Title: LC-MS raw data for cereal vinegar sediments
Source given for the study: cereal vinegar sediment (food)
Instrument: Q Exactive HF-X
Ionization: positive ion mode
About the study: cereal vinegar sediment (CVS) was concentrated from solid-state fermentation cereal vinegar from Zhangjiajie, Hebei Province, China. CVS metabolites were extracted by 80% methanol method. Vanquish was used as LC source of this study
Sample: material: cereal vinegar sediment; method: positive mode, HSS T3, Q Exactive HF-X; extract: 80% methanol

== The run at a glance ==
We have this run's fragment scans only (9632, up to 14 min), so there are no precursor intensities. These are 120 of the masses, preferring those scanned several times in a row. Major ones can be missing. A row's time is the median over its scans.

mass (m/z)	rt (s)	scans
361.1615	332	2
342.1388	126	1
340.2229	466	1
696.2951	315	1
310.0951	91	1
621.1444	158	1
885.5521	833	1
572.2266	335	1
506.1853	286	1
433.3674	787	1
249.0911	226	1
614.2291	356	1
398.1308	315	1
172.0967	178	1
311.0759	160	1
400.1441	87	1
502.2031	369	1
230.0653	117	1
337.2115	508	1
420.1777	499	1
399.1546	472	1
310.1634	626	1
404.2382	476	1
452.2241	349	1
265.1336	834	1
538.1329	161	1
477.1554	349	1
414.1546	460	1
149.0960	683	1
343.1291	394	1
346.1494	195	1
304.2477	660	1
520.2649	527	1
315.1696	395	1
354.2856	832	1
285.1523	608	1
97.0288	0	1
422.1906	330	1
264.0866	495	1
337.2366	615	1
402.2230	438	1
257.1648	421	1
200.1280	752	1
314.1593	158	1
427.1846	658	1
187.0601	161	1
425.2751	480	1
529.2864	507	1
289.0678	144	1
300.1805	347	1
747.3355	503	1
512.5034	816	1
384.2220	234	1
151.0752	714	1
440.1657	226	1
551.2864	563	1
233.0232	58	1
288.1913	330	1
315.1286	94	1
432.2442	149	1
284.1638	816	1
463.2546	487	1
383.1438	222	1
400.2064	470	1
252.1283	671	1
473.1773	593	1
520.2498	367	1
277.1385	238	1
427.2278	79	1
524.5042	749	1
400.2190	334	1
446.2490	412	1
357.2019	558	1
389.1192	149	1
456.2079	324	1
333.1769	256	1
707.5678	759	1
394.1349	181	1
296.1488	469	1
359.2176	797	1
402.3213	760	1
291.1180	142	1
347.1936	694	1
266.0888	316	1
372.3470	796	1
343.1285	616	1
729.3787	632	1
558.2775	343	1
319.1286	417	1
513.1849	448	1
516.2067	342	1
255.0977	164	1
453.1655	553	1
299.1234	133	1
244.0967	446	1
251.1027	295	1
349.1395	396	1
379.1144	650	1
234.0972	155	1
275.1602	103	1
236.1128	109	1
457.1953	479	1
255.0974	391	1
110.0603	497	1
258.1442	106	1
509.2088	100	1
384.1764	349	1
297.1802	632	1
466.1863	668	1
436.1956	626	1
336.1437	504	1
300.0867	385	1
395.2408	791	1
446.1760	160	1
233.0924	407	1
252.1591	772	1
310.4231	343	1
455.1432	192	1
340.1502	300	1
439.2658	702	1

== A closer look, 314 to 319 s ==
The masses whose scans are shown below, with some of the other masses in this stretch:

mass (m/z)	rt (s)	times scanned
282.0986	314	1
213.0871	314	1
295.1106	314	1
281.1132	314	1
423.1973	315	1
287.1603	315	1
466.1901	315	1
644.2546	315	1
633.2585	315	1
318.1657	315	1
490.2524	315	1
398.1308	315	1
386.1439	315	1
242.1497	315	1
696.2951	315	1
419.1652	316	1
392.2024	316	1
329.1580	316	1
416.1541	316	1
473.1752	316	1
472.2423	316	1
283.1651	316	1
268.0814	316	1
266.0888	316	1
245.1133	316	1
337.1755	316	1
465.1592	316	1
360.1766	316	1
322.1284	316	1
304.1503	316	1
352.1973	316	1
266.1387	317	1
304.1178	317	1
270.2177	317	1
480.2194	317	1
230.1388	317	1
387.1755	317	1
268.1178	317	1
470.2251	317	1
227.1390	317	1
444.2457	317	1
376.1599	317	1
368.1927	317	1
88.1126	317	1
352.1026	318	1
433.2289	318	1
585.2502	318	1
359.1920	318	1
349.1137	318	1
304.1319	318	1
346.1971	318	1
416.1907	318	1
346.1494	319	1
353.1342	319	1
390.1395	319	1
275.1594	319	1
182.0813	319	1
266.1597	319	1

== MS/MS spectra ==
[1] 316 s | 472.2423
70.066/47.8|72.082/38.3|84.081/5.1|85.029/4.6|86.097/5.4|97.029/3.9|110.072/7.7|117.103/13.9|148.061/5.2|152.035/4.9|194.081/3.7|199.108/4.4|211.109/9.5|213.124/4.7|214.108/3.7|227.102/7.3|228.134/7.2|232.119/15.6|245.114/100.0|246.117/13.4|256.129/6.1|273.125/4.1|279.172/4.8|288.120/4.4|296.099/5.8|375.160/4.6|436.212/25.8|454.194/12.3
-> By mass alone: 148.061 C5H10NO4+, 117.103 C5H13N2O+, 110.072 C5H8N3+, 86.097 C5H12N+, 84.081 C5H10N+, 72.082 C4H10N+, 70.066 C4H8N+. Commonly read as 70.066 (proline immonium), though other structures fit. No formula scored well. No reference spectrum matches.

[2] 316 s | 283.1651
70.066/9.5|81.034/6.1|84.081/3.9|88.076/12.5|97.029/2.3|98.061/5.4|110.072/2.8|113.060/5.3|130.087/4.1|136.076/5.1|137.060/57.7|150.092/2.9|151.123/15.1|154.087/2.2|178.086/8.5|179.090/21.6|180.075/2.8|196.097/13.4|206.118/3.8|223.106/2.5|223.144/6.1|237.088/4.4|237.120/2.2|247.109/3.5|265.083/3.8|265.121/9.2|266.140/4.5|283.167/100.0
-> Tentative composition C14H23N2O4+. Estimated probability 0.81.
Peak formulas, by exact mass: 70.066: C4H8N+; 81.034: C5H5O+; 84.081: C5H10N+; 88.076: C4H10NO+; 97.029: C5H5O2+; 98.061: C5H8NO+; 113.060: C6H9O2+; 130.087: C6H12NO2+; 136.076: C8H10NO+; 137.060: C8H9O2+; 150.092: C9H12NO+; 151.123: C9H15N2+; 178.086: C10H12NO2+; 196.097: C10H14NO3+ (C4H9NO lost); 206.118: C12H16NO2+ (C2H7NO2 lost); 223.144: C12H19N2O2+ (C2H4O2 lost); 266.140: C14H20NO4+ (NH3 lost); 283.167: precursor

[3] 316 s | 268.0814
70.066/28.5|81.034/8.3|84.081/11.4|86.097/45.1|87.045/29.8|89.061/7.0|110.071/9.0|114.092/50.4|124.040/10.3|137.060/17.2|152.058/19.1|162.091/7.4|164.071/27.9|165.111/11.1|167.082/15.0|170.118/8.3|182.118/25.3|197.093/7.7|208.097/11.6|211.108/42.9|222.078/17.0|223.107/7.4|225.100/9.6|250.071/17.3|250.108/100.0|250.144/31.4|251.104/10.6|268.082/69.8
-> Losses from the precursor: H2O to 250.071, CH2O2 to 222.078. By mass alone: 124.040 C6H6NO2+, 114.092 C6H12NO+, 110.071 C5H8N3+, 89.061 C4H9O2+, 87.045 C4H7O2+, 86.097 C5H12N+, 84.081 C5H10N+, 81.034 C5H5O+, 70.066 C4H8N+. Commonly read as 86.097 (leucine or isoleucine immonium), 70.066 (proline immonium), though other structures fit. No formula scored well. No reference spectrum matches.

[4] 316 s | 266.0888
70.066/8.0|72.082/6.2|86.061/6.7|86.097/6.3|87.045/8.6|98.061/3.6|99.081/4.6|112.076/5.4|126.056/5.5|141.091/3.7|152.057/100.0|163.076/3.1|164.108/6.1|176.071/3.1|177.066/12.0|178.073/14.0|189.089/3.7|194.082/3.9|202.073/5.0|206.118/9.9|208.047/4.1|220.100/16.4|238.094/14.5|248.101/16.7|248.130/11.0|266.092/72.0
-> By mass alone: 126.056 C6H8NO2+, 87.045 C4H7O2+, 86.061 C4H8NO+, 72.082 C4H10N+, 70.066 C4H8N+. No formula scored well. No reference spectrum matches.

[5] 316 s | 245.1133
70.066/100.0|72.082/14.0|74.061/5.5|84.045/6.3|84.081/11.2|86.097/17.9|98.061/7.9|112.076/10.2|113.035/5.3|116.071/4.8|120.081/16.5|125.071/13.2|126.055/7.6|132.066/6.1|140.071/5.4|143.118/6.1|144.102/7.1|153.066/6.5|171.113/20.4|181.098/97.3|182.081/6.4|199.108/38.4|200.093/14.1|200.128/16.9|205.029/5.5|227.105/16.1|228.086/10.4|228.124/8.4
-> Composition C10H17N2O5+; not identified further. Estimated probability 1.00. Likely class: Carboxylic acids and derivatives.
Peak formulas, by exact mass: 70.066: C4H8N+; 72.082: C4H10N+; 74.061: C3H8NO+; 84.045: C4H6NO+; 84.081: C5H10N+; 86.097: C5H12N+; 98.061: C5H8NO+; 112.076: C6H10NO+; 113.035: C4H5N2O2+; 116.071: C5H10NO2+; 120.081: C8H10N+; 125.071: C6H9N2O+; 126.055: C6H8NO2+; 132.066: C5H10NO3+; 140.071: C7H10NO2+; 143.118: C7H15N2O+; 144.102: C7H14NO2+; 153.066: C7H9N2O2+ (C3H8O3 lost); 171.113: C8H15N2O2+ (C2H2O3 lost); 181.098: C9H13N2O2+ (CH2O2 + H2O lost); 182.081: C9H12NO3+ (CH5NO2 lost); 199.108: C9H15N2O3+ (CH2O2 lost); 200.093: C9H14NO4+ (CH3NO lost)

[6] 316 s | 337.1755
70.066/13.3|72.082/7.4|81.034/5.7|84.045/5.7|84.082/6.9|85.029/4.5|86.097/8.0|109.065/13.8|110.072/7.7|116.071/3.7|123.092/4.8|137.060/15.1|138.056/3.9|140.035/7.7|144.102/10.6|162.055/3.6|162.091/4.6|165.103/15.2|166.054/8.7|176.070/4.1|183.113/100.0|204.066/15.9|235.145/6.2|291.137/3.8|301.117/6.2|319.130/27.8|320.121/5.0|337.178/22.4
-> By mass alone: 165.103 C9H13N2O+, 144.102 C7H14NO2+, 140.035 C6H6NO3+, 110.072 C5H8N3+, 109.065 C7H9O+, 86.097 C5H12N+, 84.082 C5H10N+, 84.045 C4H6NO+, 81.034 C5H5O+, 72.082 C4H10N+, 70.066 C4H8N+. Formula candidates: C17H25N2O5+, score 0.47. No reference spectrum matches.

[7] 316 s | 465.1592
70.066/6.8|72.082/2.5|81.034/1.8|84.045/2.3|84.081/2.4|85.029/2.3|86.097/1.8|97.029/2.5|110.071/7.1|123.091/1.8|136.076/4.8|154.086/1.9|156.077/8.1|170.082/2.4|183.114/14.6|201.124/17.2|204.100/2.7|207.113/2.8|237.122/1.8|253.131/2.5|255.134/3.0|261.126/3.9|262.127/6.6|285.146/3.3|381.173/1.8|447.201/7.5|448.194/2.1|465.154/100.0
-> By mass alone: 170.082 C8H12NO3+, 156.077 C6H10N3O2+, 136.076 C8H10NO+, 97.029 C5H5O2+, 86.097 C5H12N+, 85.029 C4H5O2+, 84.081 C5H10N+, 84.045 C4H6NO+, 81.034 C5H5O+, 70.066 C4H8N+. Commonly read as 136.076 (tyrosine immonium), 70.066 (proline immonium), though other structures fit. No formula scored well. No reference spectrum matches.

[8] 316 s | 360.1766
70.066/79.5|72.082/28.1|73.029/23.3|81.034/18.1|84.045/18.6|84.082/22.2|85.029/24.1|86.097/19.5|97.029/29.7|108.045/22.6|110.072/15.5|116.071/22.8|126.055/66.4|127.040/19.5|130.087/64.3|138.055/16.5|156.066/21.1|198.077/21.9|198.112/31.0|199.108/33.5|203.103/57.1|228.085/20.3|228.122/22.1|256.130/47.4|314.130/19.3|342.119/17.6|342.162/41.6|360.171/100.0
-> Formula candidates: C15H26N3O7+, score 0.87. Top candidate: [M+H]+ of C15H25N3O7. If C15H26N3O7+: assigned product ions: 256.130 C11H18N3O4+, 203.103 C8H15N2O4+, 199.108 C9H15N2O3+, 198.077 C9H12NO4+, 156.066 C7H10NO3+, 138.055 C7H8NO2+, 130.087 C6H12NO2+, 127.040 C6H7O3+, 126.055 C6H8NO2+, 116.071 C5H10NO2+, 110.072 C5H8N3+, 108.045 C6H6NO+, 97.029 C5H5O2+, 86.097 C5H12N+, 85.029 C4H5O2+, 84.082 C5H10N+, 84.045 C4H6NO+, 81.034 C5H5O+, 73.029 C3H5O2+, 72.082 C4H10N+, 70.066 C4H8N+. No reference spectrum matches.

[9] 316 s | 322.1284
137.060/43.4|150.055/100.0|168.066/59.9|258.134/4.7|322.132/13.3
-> Likely formula C16H19NO6 ([M+H]+, ion C16H20NO6+). Estimated probability 0.76.
Peak formulas, by exact mass: 137.060: C8H9O2+; 150.055: C8H8NO2+; 168.066: C8H10NO3+; 322.132: precursor

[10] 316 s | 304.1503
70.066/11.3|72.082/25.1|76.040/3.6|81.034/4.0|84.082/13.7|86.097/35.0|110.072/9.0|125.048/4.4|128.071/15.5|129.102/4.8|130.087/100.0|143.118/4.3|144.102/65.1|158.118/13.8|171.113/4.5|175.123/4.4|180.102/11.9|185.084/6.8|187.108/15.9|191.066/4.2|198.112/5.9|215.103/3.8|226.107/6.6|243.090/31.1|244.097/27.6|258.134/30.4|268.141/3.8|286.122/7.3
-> Tentative composition C12H22N3O6+. Estimated probability 0.58.
Peak formulas, by exact mass: 70.066: C4H8N+; 72.082: C4H10N+; 84.082: C5H10N+; 86.097: C5H12N+; 110.072: C5H8N3+; 128.071: C6H10NO2+; 129.102: C6H13N2O+; 130.087: C6H12NO2+; 143.118: C7H15N2O+; 144.102: C7H14NO2+; 158.118: C8H16NO2+; 171.113: C8H15N2O2+; 175.123: C11H15N2+; 180.102: C10H14NO2+; 187.108: C8H15N2O3+; 191.066: C6H11N2O5+

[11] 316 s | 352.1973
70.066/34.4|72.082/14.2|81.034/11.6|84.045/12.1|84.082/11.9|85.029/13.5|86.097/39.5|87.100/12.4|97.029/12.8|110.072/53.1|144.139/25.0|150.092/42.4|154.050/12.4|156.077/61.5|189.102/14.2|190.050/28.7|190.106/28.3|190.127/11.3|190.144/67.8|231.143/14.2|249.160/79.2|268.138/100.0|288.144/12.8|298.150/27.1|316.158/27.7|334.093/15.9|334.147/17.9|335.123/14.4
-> By mass alone: 156.077 C6H10N3O2+, 150.092 C9H12NO+, 144.139 C8H18NO+, 110.072 C5H8N3+, 97.029 C5H5O2+, 86.097 C5H12N+, 85.029 C4H5O2+, 84.082 C5H10N+, 84.045 C4H6NO+, 81.034 C5H5O+, 72.082 C4H10N+, 70.066 C4H8N+. Commonly read as 110.072 (histidine immonium), 86.097 (leucine or isoleucine immonium), 70.066 (proline immonium), though other structures fit. No formula scored well. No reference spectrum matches.

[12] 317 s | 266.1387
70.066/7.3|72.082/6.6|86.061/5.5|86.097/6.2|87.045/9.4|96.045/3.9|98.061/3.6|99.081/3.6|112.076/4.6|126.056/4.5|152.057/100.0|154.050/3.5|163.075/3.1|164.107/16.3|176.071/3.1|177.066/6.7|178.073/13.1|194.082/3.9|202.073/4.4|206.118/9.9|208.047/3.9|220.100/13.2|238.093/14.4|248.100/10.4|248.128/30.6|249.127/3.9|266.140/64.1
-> Tentative composition C14H20NO4+. Another ion of the same compound would help confirm this.

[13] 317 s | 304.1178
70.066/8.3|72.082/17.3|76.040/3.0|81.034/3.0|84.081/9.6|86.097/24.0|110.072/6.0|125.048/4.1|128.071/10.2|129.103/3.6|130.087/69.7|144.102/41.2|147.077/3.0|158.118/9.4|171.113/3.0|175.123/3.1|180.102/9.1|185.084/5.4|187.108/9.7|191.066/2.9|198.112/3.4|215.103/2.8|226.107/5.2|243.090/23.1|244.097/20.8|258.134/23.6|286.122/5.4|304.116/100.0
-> Losses from the precursor: C2H4O2 to 244.097. Formula candidates: C16H18NO5+, score 0.90. Top candidate: [M+H]+ of C16H17NO5. If C16H18NO5+: assigned ions: 180.102 C10H14NO2+, 130.087 C6H12NO2+, 128.071 C6H10NO2+, 86.097 C5H12N+, 84.081 C5H10N+, 81.034 C5H5O+, 76.040 C2H6NO2+, 72.082 C4H10N+, 70.066 C4H8N+. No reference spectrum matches.

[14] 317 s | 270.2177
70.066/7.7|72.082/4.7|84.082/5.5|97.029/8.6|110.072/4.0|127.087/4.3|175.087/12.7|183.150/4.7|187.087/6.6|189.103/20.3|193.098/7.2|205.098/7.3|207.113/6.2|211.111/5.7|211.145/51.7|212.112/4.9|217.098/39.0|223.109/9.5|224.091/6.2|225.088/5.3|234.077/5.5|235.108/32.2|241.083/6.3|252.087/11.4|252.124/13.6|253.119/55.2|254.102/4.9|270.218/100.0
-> Losses from the precursor: C3H9N to 211.145. By mass alone: 127.087 C6H11N2O+, 110.072 C5H8N3+, 97.029 C5H5O2+, 84.082 C5H10N+, 72.082 C4H10N+, 70.066 C4H8N+. No formula scored well. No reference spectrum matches.

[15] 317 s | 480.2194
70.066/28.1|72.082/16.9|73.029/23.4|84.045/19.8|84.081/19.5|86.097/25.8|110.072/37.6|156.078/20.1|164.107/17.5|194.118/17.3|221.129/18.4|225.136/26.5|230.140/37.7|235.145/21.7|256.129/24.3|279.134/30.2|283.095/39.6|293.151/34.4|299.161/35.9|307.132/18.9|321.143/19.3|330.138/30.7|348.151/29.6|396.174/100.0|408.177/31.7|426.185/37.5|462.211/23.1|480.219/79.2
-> Losses from the precursor: H2O to 462.211. By mass alone: 164.107 C10H14NO+, 156.078 C6H10N3O2+, 110.072 C5H8N3+, 86.097 C5H12N+, 84.081 C5H10N+, 84.045 C4H6NO+, 73.029 C3H5O2+, 72.082 C4H10N+, 70.066 C4H8N+. Commonly read as 110.072 (histidine immonium), 86.097 (leucine or isoleucine immonium), 84.081 (lysine or pipecolate immonium), though other structures fit. No formula scored well. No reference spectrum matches.

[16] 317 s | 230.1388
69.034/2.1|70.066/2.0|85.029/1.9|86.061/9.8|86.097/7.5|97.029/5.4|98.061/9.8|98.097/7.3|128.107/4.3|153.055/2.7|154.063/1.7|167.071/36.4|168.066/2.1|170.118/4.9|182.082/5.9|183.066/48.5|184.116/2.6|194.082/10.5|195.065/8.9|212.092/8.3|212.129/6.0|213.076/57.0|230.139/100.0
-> Composition C11H20NO4+; not identified further. This scan alone may not settle the call.

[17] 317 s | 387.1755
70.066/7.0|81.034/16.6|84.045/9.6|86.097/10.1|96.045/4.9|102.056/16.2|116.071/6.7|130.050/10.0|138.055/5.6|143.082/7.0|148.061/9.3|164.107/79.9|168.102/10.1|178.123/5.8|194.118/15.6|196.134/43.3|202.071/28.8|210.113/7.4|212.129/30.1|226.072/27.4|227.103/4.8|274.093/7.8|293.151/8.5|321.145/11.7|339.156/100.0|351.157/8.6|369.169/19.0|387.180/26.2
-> Tentative composition C17H27N2O8+. This scan alone may not settle the call. Estimated probability 0.73.
Peak formulas, by exact mass: 70.066: C4H8N+; 81.034: C5H5O+; 84.045: C4H6NO+; 86.097: C5H12N+; 96.045: C5H6NO+; 102.056: C4H8NO2+; 116.071: C5H10NO2+; 130.050: C5H8NO3+; 138.055: C7H8NO2+; 143.082: C6H11N2O2+; 148.061: C5H10NO4+; 164.107: C10H14NO+; 168.102: C9H14NO2+; 178.123: C11H16NO+; 194.118: C11H16NO2+; 196.134: C11H18NO2+; 202.071: C8H12NO5+; 210.113: C11H16NO3+; 212.129: C11H18NO3+; 226.072: C10H12NO5+; 227.103: C10H15N2O4+; 274.093: C11H16NO7+; 293.151: C15H21N2O4+ (C2H6O4 lost); 321.145: C16H21N2O5+; 339.156: C16H23N2O6+ (CH4O2 lost); 351.157: C17H23N2O6+ (2 H2O lost); 387.180: precursor

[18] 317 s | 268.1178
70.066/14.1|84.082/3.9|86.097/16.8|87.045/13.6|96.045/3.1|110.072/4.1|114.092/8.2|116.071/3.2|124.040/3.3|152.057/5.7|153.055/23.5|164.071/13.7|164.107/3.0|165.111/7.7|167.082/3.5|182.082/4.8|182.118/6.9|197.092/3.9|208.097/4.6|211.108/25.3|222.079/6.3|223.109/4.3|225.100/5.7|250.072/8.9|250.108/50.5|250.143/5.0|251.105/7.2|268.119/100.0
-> Composition C13H18NO5+; not identified further. Estimated probability 0.98.
Peak formulas, by exact mass: 70.066: C4H8N+; 84.082: C5H10N+; 86.097: C5H12N+; 87.045: C4H7O2+; 96.045: C5H6NO+; 114.092: C6H12NO+; 116.071: C5H10NO2+; 124.040: C6H6NO2+; 153.055: C8H9O3+; 164.071: C9H10NO2+; 164.107: C10H14NO+; 182.082: C9H12NO3+ (C4H6O2 lost); 182.118: C10H16NO2+ (C3H2O3 lost); 208.097: C11H14NO3+ (C2H4O2 lost); 225.100: C11H15NO4+•; 250.108: C13H16NO4+ (H2O lost); 268.119: precursor

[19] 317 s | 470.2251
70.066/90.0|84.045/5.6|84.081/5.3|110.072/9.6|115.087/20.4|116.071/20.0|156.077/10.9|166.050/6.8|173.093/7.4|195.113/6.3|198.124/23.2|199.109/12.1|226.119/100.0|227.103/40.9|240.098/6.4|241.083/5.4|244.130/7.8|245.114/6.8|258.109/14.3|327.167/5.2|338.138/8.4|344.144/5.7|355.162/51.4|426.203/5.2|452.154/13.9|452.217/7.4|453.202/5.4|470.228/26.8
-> Tentative composition C20H32N5O8+. Estimated probability 0.57.
Peak formulas, by exact mass: 70.066: C4H8N+; 84.045: C4H6NO+; 84.081: C5H10N+; 110.072: C5H8N3+; 115.087: C5H11N2O+; 116.071: C5H10NO2+; 156.077: C6H10N3O2+; 166.050: C8H8NO3+; 173.093: C7H13N2O3+; 195.113: C10H15N2O2+; 198.124: C9H16N3O2+; 199.109: C9H15N2O3+; 226.119: C10H16N3O3+; 227.103: C10H15N2O4+; 240.098: C10H14N3O4+; 241.083: C10H13N2O5+; 244.130: C10H18N3O4+; 245.114: C10H17N2O5+; 258.109: C10H16N3O5+; 327.167: C14H23N4O5+; 452.217: C20H30N5O7+ (H2O lost); 453.202: C20H29N4O8+ (NH3 lost); 470.228: precursor

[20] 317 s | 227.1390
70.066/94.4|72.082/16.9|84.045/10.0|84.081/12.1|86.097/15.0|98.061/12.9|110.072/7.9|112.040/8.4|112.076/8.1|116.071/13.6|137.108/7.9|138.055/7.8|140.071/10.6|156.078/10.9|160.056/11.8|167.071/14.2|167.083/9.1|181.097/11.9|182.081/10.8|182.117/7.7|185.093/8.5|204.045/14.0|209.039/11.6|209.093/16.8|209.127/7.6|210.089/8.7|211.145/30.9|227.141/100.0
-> Composition C11H19N2O3+; not identified further. Estimated probability 0.98. Likely class: Carboxylic acids and derivatives.
Peak formulas, by exact mass: 70.066: C4H8N+; 72.082: C4H10N+; 84.045: C4H6NO+; 84.081: C5H10N+; 86.097: C5H12N+; 98.061: C5H8NO+; 112.040: C5H6NO2+; 112.076: C6H10NO+; 116.071: C5H10NO2+; 137.108: C8H13N2+ (C3H6O3 lost); 138.055: C7H8NO2+ (C4H11NO lost); 140.071: C7H10NO2+ (C4H9NO lost); 167.071: C9H11O3+ (C2H8N2 lost); 167.083: C8H11N2O2+ (C3H8O lost); 181.097: C9H13N2O2+ (C2H6O lost); 182.081: C9H12NO3+ (C2H7N lost); 185.093: C8H13N2O3+ (C3H6 lost); 227.141: precursor

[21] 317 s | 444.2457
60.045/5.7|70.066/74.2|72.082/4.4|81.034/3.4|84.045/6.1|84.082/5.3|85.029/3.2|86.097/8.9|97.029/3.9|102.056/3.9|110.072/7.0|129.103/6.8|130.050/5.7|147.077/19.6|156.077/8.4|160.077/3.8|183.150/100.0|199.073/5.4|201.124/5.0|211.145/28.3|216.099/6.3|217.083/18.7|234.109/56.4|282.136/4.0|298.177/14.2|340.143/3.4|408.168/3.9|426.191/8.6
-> By mass alone: 156.077 C6H10N3O2+, 147.077 C5H11N2O3+, 130.050 C5H8NO3+, 129.103 C6H13N2O+, 110.072 C5H8N3+, 86.097 C5H12N+, 84.082 C5H10N+, 84.045 C4H6NO+, 70.066 C4H8N+, 60.045 C2H6NO+. Commonly read as 70.066 (proline immonium), though other structures fit. No formula scored well. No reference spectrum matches.

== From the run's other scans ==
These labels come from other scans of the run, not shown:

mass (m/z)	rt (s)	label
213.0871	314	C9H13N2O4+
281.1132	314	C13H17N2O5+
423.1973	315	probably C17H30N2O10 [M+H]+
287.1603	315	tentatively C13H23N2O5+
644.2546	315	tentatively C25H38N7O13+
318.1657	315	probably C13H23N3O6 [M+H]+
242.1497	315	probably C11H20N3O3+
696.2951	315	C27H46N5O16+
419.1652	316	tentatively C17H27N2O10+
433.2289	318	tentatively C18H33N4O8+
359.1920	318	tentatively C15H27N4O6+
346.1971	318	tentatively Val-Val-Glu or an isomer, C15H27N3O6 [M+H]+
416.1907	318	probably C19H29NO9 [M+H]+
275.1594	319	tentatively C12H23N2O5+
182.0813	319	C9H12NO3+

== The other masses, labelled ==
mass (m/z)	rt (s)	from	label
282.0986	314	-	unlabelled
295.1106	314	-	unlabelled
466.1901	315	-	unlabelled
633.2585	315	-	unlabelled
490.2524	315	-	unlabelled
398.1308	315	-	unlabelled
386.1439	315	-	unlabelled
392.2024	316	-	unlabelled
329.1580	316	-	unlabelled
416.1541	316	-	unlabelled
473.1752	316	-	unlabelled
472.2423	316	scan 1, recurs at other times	unlabelled (perhaps background, or a peak's tail)
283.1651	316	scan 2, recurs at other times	tentatively C14H23N2O4+ (perhaps background, or a peak's tail)
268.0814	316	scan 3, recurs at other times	unlabelled (perhaps background, or a peak's tail)
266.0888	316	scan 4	unlabelled
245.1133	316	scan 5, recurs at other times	C10H17N2O5+ (perhaps background, or a peak's tail)
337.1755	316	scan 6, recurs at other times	unlabelled (perhaps background, or a peak's tail)
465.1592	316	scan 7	unlabelled
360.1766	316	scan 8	unlabelled
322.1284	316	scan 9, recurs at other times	probably C16H19NO6 [M+H]+ (perhaps background, or a peak's tail)
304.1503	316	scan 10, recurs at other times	tentatively C12H22N3O6+ (perhaps background, or a peak's tail)
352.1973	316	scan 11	unlabelled
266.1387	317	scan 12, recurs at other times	tentatively C14H20NO4+ (perhaps background, or a peak's tail)
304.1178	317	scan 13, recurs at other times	unlabelled (perhaps background, or a peak's tail)
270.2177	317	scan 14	unlabelled
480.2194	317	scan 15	unlabelled
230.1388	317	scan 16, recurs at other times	probably C11H20NO4+ (perhaps background, or a peak's tail)
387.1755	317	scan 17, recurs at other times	tentatively C17H27N2O8+ (perhaps background, or a peak's tail)
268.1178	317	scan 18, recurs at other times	C13H18NO5+ (perhaps background, or a peak's tail)
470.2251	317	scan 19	tentatively C20H32N5O8+
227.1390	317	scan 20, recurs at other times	C11H19N2O3+ (perhaps background, or a peak's tail)
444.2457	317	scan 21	unlabelled
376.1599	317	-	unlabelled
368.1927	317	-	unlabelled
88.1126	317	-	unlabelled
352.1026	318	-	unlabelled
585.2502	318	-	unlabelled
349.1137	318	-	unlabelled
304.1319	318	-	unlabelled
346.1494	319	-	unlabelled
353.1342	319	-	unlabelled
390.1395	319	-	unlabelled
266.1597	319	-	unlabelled